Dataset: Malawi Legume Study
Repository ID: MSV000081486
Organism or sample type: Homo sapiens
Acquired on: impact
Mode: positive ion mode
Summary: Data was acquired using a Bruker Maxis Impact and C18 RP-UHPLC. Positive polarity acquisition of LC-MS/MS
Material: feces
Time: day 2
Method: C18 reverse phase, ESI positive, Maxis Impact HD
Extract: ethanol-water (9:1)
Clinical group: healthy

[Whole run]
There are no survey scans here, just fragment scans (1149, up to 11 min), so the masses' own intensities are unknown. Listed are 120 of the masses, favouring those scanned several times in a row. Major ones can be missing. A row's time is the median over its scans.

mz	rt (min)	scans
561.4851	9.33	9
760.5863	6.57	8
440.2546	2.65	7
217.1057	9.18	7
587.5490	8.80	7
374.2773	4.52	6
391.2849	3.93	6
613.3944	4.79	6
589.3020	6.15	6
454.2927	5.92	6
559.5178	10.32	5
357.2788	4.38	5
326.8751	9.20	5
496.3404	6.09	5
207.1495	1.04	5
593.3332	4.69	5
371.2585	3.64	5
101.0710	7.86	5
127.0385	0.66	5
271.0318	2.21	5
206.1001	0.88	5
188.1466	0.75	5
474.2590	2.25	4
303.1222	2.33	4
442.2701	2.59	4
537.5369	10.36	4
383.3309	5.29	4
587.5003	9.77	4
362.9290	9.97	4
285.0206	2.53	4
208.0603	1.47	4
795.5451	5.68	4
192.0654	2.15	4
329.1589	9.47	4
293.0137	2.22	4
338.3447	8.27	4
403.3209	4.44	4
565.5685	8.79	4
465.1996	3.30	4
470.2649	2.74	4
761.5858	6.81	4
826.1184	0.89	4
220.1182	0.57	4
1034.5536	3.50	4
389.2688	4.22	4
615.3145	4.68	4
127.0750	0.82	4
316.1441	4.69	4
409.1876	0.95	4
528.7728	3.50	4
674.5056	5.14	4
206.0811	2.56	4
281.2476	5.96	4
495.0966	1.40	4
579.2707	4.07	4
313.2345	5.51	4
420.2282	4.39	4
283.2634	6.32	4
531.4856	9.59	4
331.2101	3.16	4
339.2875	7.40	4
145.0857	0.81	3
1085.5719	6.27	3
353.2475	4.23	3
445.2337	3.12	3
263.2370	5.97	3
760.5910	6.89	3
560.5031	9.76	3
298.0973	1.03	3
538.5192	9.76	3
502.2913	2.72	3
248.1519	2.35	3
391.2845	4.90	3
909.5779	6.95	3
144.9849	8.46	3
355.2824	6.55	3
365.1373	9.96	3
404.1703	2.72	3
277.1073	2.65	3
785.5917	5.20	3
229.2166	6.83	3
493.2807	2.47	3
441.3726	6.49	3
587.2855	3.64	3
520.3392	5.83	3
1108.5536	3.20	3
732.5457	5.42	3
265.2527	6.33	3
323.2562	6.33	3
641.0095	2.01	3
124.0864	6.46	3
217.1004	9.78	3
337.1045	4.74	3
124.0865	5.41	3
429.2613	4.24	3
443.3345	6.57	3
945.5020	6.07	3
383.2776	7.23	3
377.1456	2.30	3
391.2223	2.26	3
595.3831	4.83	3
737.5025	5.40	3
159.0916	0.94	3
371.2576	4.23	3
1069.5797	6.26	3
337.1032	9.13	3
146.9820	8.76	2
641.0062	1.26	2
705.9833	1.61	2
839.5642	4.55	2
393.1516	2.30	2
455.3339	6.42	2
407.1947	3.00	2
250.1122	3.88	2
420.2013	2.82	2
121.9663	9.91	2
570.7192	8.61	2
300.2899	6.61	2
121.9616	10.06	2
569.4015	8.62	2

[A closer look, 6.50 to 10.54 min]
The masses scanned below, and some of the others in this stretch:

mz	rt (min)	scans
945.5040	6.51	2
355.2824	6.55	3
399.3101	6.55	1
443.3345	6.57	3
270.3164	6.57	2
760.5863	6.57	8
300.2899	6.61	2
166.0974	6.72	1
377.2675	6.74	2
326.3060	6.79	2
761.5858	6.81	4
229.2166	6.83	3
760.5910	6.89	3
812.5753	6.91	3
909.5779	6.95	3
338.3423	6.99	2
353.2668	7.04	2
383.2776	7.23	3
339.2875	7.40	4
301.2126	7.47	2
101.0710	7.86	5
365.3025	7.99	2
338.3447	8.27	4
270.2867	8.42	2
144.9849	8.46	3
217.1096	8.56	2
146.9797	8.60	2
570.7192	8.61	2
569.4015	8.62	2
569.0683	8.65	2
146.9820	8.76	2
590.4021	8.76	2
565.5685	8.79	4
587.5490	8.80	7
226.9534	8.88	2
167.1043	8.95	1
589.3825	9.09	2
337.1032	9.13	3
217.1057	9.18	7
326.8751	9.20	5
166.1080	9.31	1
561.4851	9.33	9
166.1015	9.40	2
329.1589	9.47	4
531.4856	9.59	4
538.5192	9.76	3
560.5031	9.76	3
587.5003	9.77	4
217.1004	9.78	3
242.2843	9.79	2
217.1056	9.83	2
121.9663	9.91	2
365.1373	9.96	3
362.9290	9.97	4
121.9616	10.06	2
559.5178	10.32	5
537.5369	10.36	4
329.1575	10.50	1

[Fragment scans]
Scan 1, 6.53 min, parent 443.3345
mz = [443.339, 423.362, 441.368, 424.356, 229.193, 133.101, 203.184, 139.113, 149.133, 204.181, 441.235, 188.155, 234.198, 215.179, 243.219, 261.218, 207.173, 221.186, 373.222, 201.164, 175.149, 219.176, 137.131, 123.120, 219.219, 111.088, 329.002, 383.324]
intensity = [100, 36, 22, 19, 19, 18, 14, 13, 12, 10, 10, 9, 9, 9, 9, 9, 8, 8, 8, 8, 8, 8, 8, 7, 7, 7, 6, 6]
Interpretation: Fragments with one fitting formula: 149.133 C11H17+, 139.113 C9H15O+, 133.101 C10H13+.

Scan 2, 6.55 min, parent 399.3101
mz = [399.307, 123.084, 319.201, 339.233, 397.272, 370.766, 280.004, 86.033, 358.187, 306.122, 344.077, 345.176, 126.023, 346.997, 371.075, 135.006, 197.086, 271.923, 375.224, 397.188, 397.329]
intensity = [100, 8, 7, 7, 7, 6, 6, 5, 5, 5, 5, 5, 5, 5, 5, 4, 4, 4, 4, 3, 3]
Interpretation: Best ion formula, uncertain: C21H44NaO5+. This ion alone may not settle the call.

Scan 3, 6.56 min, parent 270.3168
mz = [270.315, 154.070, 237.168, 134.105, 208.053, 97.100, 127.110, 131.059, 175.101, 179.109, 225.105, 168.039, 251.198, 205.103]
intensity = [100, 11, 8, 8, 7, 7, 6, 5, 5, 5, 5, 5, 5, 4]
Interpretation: Best ion formula, uncertain: C18H40N+. A better scan would help confirm this.

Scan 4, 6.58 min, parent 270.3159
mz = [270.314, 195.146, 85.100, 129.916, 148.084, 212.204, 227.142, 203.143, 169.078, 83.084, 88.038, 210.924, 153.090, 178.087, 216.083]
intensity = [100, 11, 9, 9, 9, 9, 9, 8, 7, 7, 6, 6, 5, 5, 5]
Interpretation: Best ion formula, uncertain: C18H40N+.

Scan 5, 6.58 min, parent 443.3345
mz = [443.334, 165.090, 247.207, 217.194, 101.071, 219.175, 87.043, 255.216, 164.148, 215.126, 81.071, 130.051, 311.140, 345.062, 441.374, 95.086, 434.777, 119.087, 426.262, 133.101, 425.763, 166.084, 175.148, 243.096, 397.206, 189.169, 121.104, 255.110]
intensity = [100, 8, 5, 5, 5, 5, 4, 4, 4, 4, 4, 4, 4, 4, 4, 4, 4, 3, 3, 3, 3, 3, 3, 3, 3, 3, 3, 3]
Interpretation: The ion is C23H48NaO6+. This ion alone may not settle the call.

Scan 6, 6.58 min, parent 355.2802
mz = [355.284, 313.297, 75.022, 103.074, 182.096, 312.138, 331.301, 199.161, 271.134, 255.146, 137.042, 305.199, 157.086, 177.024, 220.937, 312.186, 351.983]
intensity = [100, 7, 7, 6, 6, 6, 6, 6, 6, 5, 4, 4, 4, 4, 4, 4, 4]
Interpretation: Best ion formula, uncertain: C19H40NaO4+. This ion alone may not settle the call.

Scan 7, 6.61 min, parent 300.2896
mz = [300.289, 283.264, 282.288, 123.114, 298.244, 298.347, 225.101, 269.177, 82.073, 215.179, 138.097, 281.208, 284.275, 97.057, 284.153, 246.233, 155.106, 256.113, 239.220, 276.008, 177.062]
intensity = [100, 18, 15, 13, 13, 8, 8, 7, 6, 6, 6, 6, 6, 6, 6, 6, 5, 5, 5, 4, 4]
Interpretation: The ion is C18H38NO2+.

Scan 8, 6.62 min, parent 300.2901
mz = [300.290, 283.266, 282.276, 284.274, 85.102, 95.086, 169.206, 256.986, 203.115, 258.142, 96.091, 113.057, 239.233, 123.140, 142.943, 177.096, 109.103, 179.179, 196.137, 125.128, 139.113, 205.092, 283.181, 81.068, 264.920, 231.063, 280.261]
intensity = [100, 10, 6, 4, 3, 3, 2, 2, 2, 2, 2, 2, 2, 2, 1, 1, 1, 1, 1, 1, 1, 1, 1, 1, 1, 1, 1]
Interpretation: The ion is C18H38NO2+.

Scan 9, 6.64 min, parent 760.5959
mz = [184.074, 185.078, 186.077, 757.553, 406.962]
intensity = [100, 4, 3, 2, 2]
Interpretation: A weak lead: SM 36:3;O3, C41H79N2O7P, [M+NH4]+. A better scan would help confirm this.
Fragment ions:
  m/z 184.074 C5H15NO4P+

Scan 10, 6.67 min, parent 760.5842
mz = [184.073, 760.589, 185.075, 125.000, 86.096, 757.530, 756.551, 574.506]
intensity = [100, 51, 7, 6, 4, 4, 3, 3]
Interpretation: [M+H]+ of PC 34:1, C42H82NO8P (rule-based lipid annotation).
Fragment ions:
  m/z 760.589 C42H83NO8P+ precursor
  m/z 184.073 C5H15NO4P+
  m/z 125.000 C2H6O4P+
  m/z 86.096 C5H12N+

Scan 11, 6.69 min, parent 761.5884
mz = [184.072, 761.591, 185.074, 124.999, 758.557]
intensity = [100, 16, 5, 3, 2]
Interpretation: Likely the lipid PC 34:1 (C42H82NO8P, [M+H]+). What was isolated is the M+1 isotope of that ion.

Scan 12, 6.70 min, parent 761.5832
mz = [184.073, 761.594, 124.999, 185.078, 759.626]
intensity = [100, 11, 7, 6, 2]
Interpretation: Best ion formula, uncertain: C41H82N2O8P+.
Fragment ions:
  m/z 184.073 C5H15NO4P+

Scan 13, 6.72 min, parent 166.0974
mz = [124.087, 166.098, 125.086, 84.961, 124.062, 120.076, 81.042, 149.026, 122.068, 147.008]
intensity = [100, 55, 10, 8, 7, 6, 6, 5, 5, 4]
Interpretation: Ion C8H12N3O+, likely [M+H]+ of C8H11N3O; structure open.
Fragment ions:
  m/z 166.098 C8H12N3O+ precursor
  m/z 124.087 C6H10N3+ (C2H2O lost)

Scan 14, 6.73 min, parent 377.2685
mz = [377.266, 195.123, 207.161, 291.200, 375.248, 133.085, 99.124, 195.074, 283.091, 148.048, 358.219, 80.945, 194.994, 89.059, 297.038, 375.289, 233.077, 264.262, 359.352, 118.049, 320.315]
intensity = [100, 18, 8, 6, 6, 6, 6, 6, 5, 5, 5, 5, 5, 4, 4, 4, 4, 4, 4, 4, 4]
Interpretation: Best ion formula, uncertain: C23H37O4+. A better scan would help confirm this.

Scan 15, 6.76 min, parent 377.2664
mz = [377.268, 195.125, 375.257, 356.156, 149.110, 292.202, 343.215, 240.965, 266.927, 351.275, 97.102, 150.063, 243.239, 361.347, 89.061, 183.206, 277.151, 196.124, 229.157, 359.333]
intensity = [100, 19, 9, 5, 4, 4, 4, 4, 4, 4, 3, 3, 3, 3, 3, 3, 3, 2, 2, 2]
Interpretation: Best ion formula, uncertain: C23H37O4+. A better scan would help confirm this.

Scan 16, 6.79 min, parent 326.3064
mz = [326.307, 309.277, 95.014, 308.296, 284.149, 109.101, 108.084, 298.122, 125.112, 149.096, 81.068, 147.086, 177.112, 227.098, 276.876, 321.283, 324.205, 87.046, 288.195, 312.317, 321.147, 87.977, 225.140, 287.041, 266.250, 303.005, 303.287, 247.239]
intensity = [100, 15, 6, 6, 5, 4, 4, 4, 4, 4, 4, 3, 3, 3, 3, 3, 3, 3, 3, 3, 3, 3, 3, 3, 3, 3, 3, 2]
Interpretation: Ion C20H40NO2+, likely [M+H]+ of C20H39NO2; structure open.

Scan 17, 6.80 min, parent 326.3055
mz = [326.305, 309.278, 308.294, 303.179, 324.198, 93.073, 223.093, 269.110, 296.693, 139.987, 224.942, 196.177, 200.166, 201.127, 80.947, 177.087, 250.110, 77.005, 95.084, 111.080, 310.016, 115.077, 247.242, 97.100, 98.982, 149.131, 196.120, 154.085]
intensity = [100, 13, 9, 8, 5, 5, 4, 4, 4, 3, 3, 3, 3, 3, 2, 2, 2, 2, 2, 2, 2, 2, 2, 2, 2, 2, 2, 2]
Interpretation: The ion is C20H40NO2+.

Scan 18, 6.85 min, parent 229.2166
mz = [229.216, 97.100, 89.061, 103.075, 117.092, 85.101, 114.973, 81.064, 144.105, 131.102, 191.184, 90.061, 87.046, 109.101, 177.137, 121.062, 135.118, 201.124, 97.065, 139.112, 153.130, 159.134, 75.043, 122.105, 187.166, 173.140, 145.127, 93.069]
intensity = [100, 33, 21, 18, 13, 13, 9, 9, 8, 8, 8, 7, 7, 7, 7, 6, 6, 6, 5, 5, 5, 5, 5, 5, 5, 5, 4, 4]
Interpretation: The ion is C14H29O2+.

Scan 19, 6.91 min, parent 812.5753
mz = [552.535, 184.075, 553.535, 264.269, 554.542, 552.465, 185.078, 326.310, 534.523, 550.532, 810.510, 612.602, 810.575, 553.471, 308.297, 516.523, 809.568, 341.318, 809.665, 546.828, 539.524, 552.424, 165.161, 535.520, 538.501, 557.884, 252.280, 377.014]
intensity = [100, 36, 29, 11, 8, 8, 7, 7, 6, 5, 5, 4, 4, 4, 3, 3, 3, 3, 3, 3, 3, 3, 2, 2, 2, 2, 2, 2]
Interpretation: Best ion formula, uncertain: C45H83NO9P+.
Fragment ions:
  m/z 553.535 C39H69O+
  m/z 552.535 C35H70NO3+
  m/z 552.465 C33H62NO5+
  m/z 534.523 C35H68NO2+
  m/z 264.269 C18H34N+

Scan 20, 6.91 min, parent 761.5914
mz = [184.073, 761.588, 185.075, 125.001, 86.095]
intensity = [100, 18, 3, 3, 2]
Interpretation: Likely the lipid PC 34:1 (C42H82NO8P, [M+H]+). What was isolated is the M+1 isotope of that ion.

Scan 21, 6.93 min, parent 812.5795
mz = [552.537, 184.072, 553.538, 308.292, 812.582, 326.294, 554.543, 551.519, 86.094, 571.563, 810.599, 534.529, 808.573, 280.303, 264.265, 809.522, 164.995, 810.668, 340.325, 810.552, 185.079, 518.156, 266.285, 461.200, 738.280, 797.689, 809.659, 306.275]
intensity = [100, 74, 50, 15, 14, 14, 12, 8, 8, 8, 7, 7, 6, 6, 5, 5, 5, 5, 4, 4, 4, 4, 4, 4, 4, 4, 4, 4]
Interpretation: Best ion formula, uncertain: C45H83NO9P+.
Fragment ions:
  m/z 812.582 C45H83NO9P+ precursor
  m/z 571.563 C36H75O4+
  m/z 552.537 C35H70NO3+
  m/z 551.519 C39H67O+
  m/z 184.072 C5H15NO4P+
  m/z 164.995 C4H6O5P+

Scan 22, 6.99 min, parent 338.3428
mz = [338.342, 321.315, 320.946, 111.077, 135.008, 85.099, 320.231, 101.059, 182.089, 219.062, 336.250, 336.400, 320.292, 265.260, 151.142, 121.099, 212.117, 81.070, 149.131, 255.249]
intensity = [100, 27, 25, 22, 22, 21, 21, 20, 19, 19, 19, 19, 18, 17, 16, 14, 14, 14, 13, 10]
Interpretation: Best ion formula, uncertain: C22H44NO+.

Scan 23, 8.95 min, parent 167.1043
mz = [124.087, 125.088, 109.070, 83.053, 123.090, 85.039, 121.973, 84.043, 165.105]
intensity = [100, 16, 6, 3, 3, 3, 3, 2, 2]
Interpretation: Not annotated.

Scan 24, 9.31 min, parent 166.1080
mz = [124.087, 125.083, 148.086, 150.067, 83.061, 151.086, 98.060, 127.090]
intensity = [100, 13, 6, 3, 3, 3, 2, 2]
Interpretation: Ion C7H12N5+, likely [M+H]+ of C7H11N5; structure open.
Fragment ions:
  m/z 125.083 C5H9N4+ (C2H3N lost)
  m/z 124.087 C6H10N3+ (CH2N2 lost)
Chance of each structure for C7H11N5 [M+H]+:
  2-(4,6-dimethylpyrimidin-2-yl)guanidine, Cc1cc(C)nc(N=C(N)N)n1 (0.21)
  2-(2,6-dimethylpyrimidin-4-yl)guanidine, Cc1cc(N=C(N)N)nc(C)n1 (0.08)
  not listed (0.71)

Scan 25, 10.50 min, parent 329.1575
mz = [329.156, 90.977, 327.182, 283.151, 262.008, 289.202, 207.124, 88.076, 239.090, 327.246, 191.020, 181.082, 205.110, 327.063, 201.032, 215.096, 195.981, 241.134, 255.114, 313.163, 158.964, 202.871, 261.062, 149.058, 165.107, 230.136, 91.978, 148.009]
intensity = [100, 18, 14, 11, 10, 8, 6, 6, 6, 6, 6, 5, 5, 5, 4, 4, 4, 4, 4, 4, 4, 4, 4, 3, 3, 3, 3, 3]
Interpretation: Losses from the precursor: CH2O2 to 283.151. Fragments with one fitting formula: 88.076 C4H10NO+.

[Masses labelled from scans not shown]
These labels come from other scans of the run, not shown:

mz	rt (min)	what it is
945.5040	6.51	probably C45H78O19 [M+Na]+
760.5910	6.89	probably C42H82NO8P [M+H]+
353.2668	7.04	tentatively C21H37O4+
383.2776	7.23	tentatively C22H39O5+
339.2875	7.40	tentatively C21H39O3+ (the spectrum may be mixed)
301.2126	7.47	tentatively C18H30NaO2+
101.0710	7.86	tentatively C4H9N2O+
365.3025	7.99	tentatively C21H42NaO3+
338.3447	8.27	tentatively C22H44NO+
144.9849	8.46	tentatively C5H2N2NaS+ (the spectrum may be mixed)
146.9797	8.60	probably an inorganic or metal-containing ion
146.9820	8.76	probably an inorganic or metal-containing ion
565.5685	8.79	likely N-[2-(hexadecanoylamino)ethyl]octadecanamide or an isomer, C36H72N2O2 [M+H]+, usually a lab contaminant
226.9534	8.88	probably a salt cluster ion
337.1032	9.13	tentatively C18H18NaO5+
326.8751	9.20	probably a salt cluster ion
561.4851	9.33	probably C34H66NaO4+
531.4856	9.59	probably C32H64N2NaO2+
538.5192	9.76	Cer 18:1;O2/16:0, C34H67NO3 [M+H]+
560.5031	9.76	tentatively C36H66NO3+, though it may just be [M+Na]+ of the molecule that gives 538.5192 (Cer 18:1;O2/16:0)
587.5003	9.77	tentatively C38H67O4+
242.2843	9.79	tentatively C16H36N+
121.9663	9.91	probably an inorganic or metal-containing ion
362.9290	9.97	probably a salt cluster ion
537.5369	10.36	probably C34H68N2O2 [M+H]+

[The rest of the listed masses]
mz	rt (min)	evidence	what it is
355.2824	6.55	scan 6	tentatively C19H40NaO4+
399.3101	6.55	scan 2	tentatively C21H44NaO5+
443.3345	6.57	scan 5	probably C23H48NaO6+
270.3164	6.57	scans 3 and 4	tentatively C18H40N+
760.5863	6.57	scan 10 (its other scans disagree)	PC 34:1, C42H82NO8P [M+H]+
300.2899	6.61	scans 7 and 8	probably C18H38NO2+
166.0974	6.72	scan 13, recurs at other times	probably C8H11N3O [M+H]+ (perhaps background, or a peak's tail)
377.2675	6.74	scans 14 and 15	tentatively C23H37O4+
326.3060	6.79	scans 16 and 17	probably C20H39NO2 [M+H]+
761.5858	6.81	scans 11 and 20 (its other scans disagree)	perhaps an isotope peak of C42H83NO8P+
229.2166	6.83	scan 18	probably C14H29O2+
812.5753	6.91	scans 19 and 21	tentatively C45H83NO9P+
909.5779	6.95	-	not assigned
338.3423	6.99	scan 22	tentatively C22H44NO+
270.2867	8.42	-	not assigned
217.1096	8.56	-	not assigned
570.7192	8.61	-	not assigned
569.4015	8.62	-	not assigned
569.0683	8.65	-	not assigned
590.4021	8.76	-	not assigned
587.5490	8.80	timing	probably [M+Na]+ of the molecule that gives 565.5685 (likely N-[2-(hexadecanoylamino)ethyl]octadecanamide or an isomer), usually a lab contaminant
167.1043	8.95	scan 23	not assigned
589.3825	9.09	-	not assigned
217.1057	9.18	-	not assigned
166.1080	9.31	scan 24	probably C7H11N5 [M+H]+
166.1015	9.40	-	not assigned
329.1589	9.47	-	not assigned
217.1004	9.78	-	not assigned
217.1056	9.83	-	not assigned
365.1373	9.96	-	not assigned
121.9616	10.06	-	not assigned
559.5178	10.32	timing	probably [M+Na]+ of the molecule that gives 537.5369 (C34H68N2O2)
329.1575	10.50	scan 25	not assigned

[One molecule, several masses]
- At 8.79 min, 2 masses probably come from one molecule, likely N-[2-(hexadecanoylamino)ethyl]octadecanamide or an isomer (C36H72N2O2), usually a lab contaminant: 565.5685 [M+H]+ and 587.5490 [M+Na]+.
- At 10.36 min, 2 masses probably come from one molecule, C34H68N2O2: 537.5369 [M+H]+ and 559.5178 [M+Na]+.